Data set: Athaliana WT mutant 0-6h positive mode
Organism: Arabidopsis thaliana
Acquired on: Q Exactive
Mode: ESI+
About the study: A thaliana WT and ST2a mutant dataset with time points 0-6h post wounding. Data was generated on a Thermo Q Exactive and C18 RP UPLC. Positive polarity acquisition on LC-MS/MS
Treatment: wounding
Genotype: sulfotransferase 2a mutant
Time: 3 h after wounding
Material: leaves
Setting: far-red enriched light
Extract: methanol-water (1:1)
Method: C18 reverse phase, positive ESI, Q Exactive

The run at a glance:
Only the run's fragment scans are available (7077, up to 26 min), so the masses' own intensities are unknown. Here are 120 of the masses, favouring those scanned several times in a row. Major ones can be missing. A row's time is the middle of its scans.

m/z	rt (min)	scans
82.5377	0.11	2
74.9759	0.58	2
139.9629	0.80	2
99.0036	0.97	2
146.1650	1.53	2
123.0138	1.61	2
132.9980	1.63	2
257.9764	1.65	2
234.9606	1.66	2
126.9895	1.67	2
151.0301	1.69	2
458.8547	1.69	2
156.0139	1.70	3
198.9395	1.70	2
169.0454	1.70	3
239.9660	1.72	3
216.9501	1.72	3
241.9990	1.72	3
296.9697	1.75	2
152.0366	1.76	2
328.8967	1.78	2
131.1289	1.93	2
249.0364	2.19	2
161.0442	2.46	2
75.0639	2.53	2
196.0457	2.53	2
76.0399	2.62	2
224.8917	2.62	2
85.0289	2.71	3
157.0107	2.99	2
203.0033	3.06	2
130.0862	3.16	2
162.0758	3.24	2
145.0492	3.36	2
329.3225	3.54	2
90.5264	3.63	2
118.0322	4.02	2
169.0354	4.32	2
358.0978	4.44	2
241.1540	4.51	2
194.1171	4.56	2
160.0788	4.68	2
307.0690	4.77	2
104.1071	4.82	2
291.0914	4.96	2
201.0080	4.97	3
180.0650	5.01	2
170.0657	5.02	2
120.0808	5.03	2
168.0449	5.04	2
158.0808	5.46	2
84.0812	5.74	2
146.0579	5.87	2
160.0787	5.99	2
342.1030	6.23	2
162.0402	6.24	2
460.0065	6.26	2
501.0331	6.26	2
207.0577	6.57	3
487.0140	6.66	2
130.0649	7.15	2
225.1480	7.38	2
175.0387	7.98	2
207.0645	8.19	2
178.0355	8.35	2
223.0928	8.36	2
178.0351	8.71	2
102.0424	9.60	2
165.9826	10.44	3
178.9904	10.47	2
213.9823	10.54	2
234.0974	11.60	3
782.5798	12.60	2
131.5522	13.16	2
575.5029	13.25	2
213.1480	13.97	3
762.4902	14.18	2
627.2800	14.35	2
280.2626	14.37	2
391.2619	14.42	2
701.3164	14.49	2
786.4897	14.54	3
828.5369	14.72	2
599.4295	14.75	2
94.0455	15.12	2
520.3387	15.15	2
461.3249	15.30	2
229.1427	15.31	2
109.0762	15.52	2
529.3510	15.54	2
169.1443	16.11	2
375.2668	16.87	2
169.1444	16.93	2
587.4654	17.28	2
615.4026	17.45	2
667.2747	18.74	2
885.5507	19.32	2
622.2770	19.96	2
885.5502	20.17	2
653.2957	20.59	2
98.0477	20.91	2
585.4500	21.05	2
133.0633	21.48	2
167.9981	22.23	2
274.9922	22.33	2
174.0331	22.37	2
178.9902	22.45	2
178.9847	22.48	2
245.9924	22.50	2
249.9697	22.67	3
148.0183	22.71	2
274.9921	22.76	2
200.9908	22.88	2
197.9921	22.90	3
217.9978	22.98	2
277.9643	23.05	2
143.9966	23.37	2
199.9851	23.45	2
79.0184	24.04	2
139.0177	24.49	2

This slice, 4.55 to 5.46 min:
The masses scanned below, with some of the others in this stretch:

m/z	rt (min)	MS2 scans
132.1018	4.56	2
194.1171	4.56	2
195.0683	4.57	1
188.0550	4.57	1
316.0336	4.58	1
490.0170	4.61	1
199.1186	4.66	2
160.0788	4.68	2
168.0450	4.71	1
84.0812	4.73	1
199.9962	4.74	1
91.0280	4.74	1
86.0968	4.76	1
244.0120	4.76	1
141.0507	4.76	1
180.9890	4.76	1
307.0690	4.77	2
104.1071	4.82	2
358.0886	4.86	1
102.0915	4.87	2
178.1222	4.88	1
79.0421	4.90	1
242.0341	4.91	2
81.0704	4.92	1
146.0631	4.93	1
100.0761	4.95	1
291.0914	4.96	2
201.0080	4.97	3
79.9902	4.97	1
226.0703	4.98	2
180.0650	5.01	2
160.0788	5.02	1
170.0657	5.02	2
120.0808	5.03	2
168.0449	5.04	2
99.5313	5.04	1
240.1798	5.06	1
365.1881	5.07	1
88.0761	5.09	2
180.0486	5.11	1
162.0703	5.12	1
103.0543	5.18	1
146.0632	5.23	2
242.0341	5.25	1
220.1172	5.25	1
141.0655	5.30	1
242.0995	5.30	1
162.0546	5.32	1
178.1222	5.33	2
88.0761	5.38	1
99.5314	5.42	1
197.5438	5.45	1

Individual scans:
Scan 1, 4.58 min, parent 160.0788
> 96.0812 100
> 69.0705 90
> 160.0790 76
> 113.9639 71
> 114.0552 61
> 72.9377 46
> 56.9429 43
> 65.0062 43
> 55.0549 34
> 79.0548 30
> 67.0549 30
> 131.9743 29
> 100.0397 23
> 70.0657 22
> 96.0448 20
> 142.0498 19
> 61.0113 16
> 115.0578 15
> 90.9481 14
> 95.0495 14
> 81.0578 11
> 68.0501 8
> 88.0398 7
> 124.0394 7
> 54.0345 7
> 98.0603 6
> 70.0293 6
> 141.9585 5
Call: Tentatively 6-methylsulfinylhexanenitrile, C[S+]([O-])CCCCCC#N (C7H13NOS, [M+H]+).
Peaks: m/z 54.0345 C3H4N+ | m/z 55.0549 C4H7+ | m/z 61.0113 C2H5S+ loss of C5H9NO | m/z 65.0062 CH5OS+ loss of C6H9N | m/z 67.0549 C5H7+ loss of C2H7NOS | m/z 68.0501 C4H6N+ loss of C3H8OS | m/z 69.0705 C5H9+ loss of C2H5NOS | m/z 70.0293 C3H4NO+ loss of C4H10S | m/z 70.0657 C4H8N+ loss of C3H6OS | m/z 79.0548 C6H7+ | m/z 95.0495 C6H7O+ | m/z 96.0448 C5H6NO+ | m/z 96.0812 C6H10N+ loss of CH4OS | m/z 98.0603 C5H8NO+ loss of C2H6S | m/z 160.0790 C7H14NOS+ precursor
Candidates for C7H13NOS [M+H]+, with the chance of each: 65% 6-methylsulfinylhexanenitrile, C[S+]([O-])CCCCCC#N | 35% something else

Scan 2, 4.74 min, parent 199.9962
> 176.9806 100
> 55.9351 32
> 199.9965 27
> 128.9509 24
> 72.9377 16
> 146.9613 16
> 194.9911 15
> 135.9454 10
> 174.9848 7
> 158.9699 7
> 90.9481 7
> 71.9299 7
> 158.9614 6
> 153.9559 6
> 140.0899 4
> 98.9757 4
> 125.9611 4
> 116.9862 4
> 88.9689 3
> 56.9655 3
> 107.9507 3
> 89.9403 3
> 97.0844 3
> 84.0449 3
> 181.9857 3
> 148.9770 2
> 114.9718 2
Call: Reads as inorganic or metal-containing ion.

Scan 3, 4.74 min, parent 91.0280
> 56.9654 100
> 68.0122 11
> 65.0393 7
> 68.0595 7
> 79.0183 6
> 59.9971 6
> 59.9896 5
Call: Unassigned.

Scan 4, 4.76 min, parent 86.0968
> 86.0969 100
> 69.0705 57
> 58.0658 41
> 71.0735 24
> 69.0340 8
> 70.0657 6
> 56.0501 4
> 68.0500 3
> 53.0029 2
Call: Neutral losses: NH3 to 69.0705, C2H4 to 58.0658. Fragments with one fitting formula: 70.0657 C4H8N+, 69.0705 C5H9+, 58.0658 C3H8N+, 56.0501 C3H6N+.

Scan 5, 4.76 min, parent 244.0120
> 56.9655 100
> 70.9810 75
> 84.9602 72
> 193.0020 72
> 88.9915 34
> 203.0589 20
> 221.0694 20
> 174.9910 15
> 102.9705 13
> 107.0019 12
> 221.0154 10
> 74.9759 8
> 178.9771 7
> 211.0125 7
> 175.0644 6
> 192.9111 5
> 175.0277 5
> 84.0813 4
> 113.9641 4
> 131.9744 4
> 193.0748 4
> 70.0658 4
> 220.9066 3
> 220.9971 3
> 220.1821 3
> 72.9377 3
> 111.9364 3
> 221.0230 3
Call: Reads as calcium adduct ion (CaC7H10NO6+).

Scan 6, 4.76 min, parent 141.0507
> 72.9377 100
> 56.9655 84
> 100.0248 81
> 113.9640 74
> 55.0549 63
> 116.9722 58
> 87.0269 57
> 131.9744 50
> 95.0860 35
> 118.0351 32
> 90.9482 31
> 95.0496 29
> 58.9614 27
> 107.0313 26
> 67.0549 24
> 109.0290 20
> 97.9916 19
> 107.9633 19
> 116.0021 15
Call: Fragments with one fitting formula: 67.0549 C5H7+, 55.0549 C4H7+.

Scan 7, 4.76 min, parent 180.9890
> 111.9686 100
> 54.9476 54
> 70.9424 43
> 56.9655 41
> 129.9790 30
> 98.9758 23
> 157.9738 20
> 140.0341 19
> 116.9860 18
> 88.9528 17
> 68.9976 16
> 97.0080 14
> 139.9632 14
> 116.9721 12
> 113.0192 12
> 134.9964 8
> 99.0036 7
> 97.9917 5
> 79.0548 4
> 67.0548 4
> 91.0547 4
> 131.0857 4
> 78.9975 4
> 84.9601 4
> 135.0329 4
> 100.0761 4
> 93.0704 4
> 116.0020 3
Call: Reads as inorganic or metal-containing ion. A better scan would help confirm this.

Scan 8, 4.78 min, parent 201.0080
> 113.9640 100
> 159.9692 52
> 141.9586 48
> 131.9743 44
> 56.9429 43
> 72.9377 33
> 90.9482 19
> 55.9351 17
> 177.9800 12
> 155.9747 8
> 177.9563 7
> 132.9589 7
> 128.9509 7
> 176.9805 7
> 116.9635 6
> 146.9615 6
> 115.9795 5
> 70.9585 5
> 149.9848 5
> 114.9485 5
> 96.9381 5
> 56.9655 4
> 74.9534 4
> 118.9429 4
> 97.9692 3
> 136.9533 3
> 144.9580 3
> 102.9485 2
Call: Reads as inorganic or metal-containing ion.

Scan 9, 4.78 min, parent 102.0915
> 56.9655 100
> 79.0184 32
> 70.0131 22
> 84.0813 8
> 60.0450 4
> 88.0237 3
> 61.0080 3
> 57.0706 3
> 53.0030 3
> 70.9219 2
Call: Tentative composition C5H12NO+. A better scan would help confirm this. Much of the strong signal is not assigned to this ion.

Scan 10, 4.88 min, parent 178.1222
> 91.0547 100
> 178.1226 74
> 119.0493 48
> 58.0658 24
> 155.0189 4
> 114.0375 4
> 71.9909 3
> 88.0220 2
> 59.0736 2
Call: Ion formula C11H16NO+; adduct and structure open.
Peaks: m/z 58.0658 C3H8N+ | m/z 91.0547 C7H7+ loss of C4H9NO | m/z 119.0493 C8H7O+ loss of C3H9N | m/z 178.1226 C11H16NO+ precursor
Candidates for C11H16NO [M]+, with the chance of each: 9% trimethyl-(2-oxo-1-phenylethyl)azanium, C[N+](C)(C)C(C=O)c1ccccc1 | 9% (4-formylphenyl)methyl-trimethylazanium, C[N+](C)(C)Cc1ccc(C=O)cc1 | 7% trimethyl(phenacyl)azanium, C[N+](C)(C)CC(=O)c1ccccc1 | 75% something else

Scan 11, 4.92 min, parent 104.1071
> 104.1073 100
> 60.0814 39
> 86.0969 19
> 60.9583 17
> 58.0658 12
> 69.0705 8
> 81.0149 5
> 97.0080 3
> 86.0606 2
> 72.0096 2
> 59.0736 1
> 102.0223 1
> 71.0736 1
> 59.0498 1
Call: Ion formula C5H14NO+; adduct and structure open. Likely class: Organonitrogen compounds.
Peaks: m/z 58.0658 C3H8N+ loss of C2H6O | m/z 60.0814 C3H10N+ loss of C2H4O | m/z 69.0705 C5H9+ loss of H2O + NH3 | m/z 86.0969 C5H12N+ loss of H2O | m/z 104.1073 C5H14NO+ precursor

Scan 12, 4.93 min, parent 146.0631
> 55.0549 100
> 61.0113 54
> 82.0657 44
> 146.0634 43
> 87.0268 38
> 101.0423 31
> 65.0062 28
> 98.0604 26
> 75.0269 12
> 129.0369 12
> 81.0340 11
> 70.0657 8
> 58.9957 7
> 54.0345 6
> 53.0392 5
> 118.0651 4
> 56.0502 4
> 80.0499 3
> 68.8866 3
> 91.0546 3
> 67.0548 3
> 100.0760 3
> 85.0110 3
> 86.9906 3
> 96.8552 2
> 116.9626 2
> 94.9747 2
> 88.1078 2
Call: Ion formula C6H12NOS+; adduct and structure open. Likely class: Sulfoxides.
Peaks: m/z 53.0392 C4H5+ loss of C2H7NOS | m/z 54.0345 C3H4N+ loss of C3H8OS | m/z 55.0549 C4H7+ loss of C2H5NOS | m/z 58.9957 C2H3S+ loss of C4H9NO | m/z 61.0113 C2H5S+ loss of C4H7NO | m/z 65.0062 CH5OS+ loss of C5H7N | m/z 70.0657 C4H8N+ loss of C2H4OS | m/z 75.0269 C3H7S+ loss of C3H5NO | m/z 81.0340 C5H5O+ | m/z 82.0657 C5H8N+ loss of CH4OS | m/z 87.0268 C4H7S+ loss of C2H5NO | m/z 98.0604 C5H8NO+ loss of CH4S | m/z 101.0423 C5H9S+ loss of CH3NO | m/z 129.0369 C6H9OS+ loss of NH3 | m/z 146.0634 C6H12NOS+ precursor

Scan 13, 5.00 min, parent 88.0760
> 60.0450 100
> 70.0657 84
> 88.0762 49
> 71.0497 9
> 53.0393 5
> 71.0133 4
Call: C4H10NO+; most likely C4H9NO as [M+H]+. No structure assigned.
Peaks: m/z 53.0393 C4H5+ loss of H2O + NH3 | m/z 60.0450 C2H6NO+ loss of C2H4 | m/z 70.0657 C4H8N+ loss of H2O | m/z 71.0497 C4H7O+ loss of NH3 | m/z 88.0762 C4H10NO+ precursor
Candidates for C4H9NO [M+H]+, with the chance of each: 41% N-ethylacetamide, CCNC(C)=O | 6% 3-methylazetidin-2-ol, CC1CNC1O | 6% 1-methylazetidin-2-ol, CN1CCC1O | 4% 2-methylazetidin-2-ol, CC1(O)CCN1 | 43% something else

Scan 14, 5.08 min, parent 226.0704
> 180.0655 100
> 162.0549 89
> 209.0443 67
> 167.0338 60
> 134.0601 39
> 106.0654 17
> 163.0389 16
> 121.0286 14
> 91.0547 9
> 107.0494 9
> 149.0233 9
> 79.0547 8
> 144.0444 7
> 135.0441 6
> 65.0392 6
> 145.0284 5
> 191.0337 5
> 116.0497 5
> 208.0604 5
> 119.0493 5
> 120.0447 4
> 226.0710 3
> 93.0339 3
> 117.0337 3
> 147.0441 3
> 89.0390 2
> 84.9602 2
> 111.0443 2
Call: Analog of dopa (NC(Cc1ccc(O)c(O)c1)C(=O)O); mass difference +27.9949, +CO. (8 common, 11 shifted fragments) That gives C10H11NO5 ([M+H]+). The formula is firmer than the structure.
Peaks: m/z 65.0392 C5H5+ | m/z 79.0547 C6H7+ | m/z 89.0390 C7H5+ | m/z 91.0547 C7H7+ | m/z 93.0339 C6H5O+ | m/z 106.0654 C7H8N+ | m/z 107.0494 C7H7O+ | m/z 111.0443 C6H7O2+ | m/z 117.0337 C8H5O+ | m/z 119.0493 C8H7O+ | m/z 121.0286 C7H5O2+ | m/z 134.0601 C8H8NO+ loss of C2H4O4 | m/z 135.0441 C8H7O2+ loss of C2H5NO3 | m/z 145.0284 C9H5O2+ | m/z 147.0441 C9H7O2+ loss of CH5NO3 | m/z 162.0549 C9H8NO2+ loss of CH2O2 + H2O | m/z 163.0389 C9H7O3+ loss of CH5NO2 | m/z 167.0338 C8H7O4+ loss of C2H5NO | m/z 180.0655 C9H10NO3+ loss of CH2O2 | m/z 191.0337 C10H7O4+ loss of H2O + NH3 | m/z 209.0443 C10H9O5+ loss of NH3 | m/z 226.0710 C10H12NO5+ precursor

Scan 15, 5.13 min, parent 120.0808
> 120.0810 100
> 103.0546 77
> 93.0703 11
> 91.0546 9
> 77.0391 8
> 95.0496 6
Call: Ion formula C8H10N+; adduct and structure open.
Peaks: m/z 77.0391 C6H5+ loss of C2H5N | m/z 91.0546 C7H7+ loss of CH3N | m/z 93.0703 C7H9+ loss of HCN | m/z 103.0546 C8H7+ loss of NH3 | m/z 120.0810 C8H10N+ precursor

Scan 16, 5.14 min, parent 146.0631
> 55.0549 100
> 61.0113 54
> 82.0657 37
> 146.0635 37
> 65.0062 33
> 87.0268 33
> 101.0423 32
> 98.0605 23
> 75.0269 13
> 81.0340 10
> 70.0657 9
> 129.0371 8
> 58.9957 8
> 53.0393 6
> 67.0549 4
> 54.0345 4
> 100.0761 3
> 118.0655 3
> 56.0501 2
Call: Ion formula C6H12NOS+; adduct and structure open. Likely class: Sulfoxides.
Peaks: m/z 53.0393 C4H5+ loss of C2H7NOS | m/z 55.0549 C4H7+ loss of C2H5NOS | m/z 58.9957 C2H3S+ loss of C4H9NO | m/z 61.0113 C2H5S+ loss of C4H7NO | m/z 65.0062 CH5OS+ loss of C5H7N | m/z 67.0549 C5H7+ loss of CH5NOS | m/z 70.0657 C4H8N+ loss of C2H4OS | m/z 75.0269 C3H7S+ loss of C3H5NO | m/z 81.0340 C5H5O+ | m/z 82.0657 C5H8N+ loss of CH4OS | m/z 87.0268 C4H7S+ loss of C2H5NO | m/z 98.0605 C5H8NO+ loss of CH4S | m/z 101.0423 C5H9S+ loss of CH3NO | m/z 129.0371 C6H9OS+ loss of NH3 | m/z 146.0635 C6H12NOS+ precursor

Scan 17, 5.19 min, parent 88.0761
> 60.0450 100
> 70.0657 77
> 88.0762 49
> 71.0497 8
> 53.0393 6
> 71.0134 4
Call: C4H10NO+; most likely C4H9NO as [M+H]+. No structure assigned.
Peaks: m/z 53.0393 C4H5+ loss of H2O + NH3 | m/z 60.0450 C2H6NO+ loss of C2H4 | m/z 70.0657 C4H8N+ loss of H2O | m/z 71.0497 C4H7O+ loss of NH3 | m/z 88.0762 C4H10NO+ precursor
Candidates for C4H9NO [M+H]+, with the chance of each: 41% N-ethylacetamide, CCNC(C)=O | 6% 3-methylazetidin-2-ol, CC1CNC1O | 6% 1-methylazetidin-2-ol, CN1CCC1O | 4% 2-methylazetidin-2-ol, CC1(O)CCN1 | 43% something else

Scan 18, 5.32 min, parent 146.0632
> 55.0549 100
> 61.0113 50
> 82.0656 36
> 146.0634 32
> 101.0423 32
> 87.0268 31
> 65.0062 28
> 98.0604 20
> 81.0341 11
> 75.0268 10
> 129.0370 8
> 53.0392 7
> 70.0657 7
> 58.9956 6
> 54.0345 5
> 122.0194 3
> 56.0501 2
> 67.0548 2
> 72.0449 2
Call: Ion formula C6H12NOS+; adduct and structure open. Likely class: Sulfoxides.
Peaks: m/z 53.0392 C4H5+ loss of C2H7NOS | m/z 54.0345 C3H4N+ loss of C3H8OS | m/z 55.0549 C4H7+ loss of C2H5NOS | m/z 58.9956 C2H3S+ loss of C4H9NO | m/z 61.0113 C2H5S+ loss of C4H7NO | m/z 65.0062 CH5OS+ loss of C5H7N | m/z 70.0657 C4H8N+ loss of C2H4OS | m/z 75.0268 C3H7S+ loss of C3H5NO | m/z 81.0341 C5H5O+ | m/z 82.0656 C5H8N+ loss of CH4OS | m/z 87.0268 C4H7S+ loss of C2H5NO | m/z 98.0604 C5H8NO+ loss of CH4S | m/z 101.0423 C5H9S+ loss of CH3NO | m/z 129.0370 C6H9OS+ loss of NH3 | m/z 146.0634 C6H12NOS+ precursor

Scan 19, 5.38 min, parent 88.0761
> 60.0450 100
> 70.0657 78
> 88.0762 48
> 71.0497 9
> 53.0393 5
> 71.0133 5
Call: C4H10NO+; most likely C4H9NO as [M+H]+. No structure assigned.
Peaks: m/z 53.0393 C4H5+ loss of H2O + NH3 | m/z 60.0450 C2H6NO+ loss of C2H4 | m/z 70.0657 C4H8N+ loss of H2O | m/z 71.0497 C4H7O+ loss of NH3 | m/z 88.0762 C4H10NO+ precursor
Candidates for C4H9NO [M+H]+, with the chance of each: 41% N-ethylacetamide, CCNC(C)=O | 6% 3-methylazetidin-2-ol, CC1CNC1O | 6% 1-methylazetidin-2-ol, CN1CCC1O | 4% 2-methylazetidin-2-ol, CC1(O)CCN1 | 43% something else

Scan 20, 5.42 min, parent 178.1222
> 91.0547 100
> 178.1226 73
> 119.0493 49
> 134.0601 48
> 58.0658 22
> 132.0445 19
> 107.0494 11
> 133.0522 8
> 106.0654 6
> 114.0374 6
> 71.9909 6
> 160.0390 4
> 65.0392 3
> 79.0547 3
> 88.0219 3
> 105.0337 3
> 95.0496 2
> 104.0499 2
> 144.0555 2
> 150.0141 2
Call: Ion formula C11H16NO+; adduct and structure open.
Peaks: m/z 58.0658 C3H8N+ | m/z 91.0547 C7H7+ loss of C4H9NO | m/z 106.0654 C7H8N+ loss of C4H8O | m/z 107.0494 C7H7O+ loss of C4H9N | m/z 119.0493 C8H7O+ loss of C3H9N | m/z 134.0601 C8H8NO+ loss of C3H8 | m/z 178.1226 C11H16NO+ precursor
Candidates for C11H16NO [M]+, with the chance of each: 9% trimethyl-(2-oxo-1-phenylethyl)azanium, C[N+](C)(C)C(C=O)c1ccccc1 | 9% (4-formylphenyl)methyl-trimethylazanium, C[N+](C)(C)Cc1ccc(C=O)cc1 | 7% trimethyl(phenacyl)azanium, C[N+](C)(C)CC(=O)c1ccccc1 | 75% something else

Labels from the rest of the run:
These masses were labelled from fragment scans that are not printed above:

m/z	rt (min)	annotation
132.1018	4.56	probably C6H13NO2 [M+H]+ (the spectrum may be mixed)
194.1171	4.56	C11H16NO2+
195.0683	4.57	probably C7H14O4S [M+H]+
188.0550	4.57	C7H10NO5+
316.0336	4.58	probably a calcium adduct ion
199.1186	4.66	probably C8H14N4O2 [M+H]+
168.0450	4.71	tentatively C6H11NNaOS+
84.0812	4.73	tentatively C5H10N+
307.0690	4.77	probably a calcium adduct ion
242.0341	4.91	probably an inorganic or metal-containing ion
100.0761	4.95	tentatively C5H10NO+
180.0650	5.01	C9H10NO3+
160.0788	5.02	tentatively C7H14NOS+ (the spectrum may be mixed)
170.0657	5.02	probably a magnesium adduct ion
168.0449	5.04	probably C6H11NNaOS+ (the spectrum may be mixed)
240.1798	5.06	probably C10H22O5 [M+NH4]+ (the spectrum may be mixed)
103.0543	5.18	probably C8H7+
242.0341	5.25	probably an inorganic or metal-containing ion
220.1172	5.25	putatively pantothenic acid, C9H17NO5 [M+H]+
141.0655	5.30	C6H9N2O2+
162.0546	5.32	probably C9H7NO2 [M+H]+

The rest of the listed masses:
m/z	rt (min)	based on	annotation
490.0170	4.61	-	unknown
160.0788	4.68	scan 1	tentatively 6-methylsulfinylhexanenitrile, C7H13NOS [M+H]+
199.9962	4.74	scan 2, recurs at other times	probably an inorganic or metal-containing ion (perhaps background, or a peak's tail)
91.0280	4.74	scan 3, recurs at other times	unknown (perhaps background, or a peak's tail)
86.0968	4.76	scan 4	unknown
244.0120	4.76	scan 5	probably a calcium adduct ion
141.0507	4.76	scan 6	unknown
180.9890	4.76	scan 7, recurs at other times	probably an inorganic or metal-containing ion (perhaps background, or a peak's tail)
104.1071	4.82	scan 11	C5H14NO+
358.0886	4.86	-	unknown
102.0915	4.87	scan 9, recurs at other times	tentatively C5H12NO+ (the spectrum may be mixed) (perhaps background, or a peak's tail)
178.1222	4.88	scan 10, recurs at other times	C11H16NO+ (perhaps background, or a peak's tail)
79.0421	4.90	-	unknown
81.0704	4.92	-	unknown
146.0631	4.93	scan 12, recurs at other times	C6H12NOS+ (perhaps background, or a peak's tail)
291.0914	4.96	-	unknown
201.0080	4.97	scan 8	probably an inorganic or metal-containing ion
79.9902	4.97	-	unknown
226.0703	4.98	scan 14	probably C10H11NO5 [M+H]+
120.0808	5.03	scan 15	C8H10N+
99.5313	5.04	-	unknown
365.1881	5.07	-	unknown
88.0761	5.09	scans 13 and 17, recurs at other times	probably C4H9NO [M+H]+ (perhaps background, or a peak's tail)
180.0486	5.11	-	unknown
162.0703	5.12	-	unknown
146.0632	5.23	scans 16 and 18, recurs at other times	C6H12NOS+ (perhaps background, or a peak's tail)
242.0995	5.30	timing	probably [M+Na]+ of the molecule that gives 220.1172 (putatively pantothenic acid)
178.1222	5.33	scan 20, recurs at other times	C11H16NO+ (perhaps background, or a peak's tail)
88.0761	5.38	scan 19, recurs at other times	probably C4H9NO [M+H]+ (perhaps background, or a peak's tail)
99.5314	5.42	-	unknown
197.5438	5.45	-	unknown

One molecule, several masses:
- At 5.25 min, 2 masses probably come from one molecule, putatively pantothenic acid (C9H17NO5): 220.1172 [M+H]+ and 242.0995 [M+Na]+.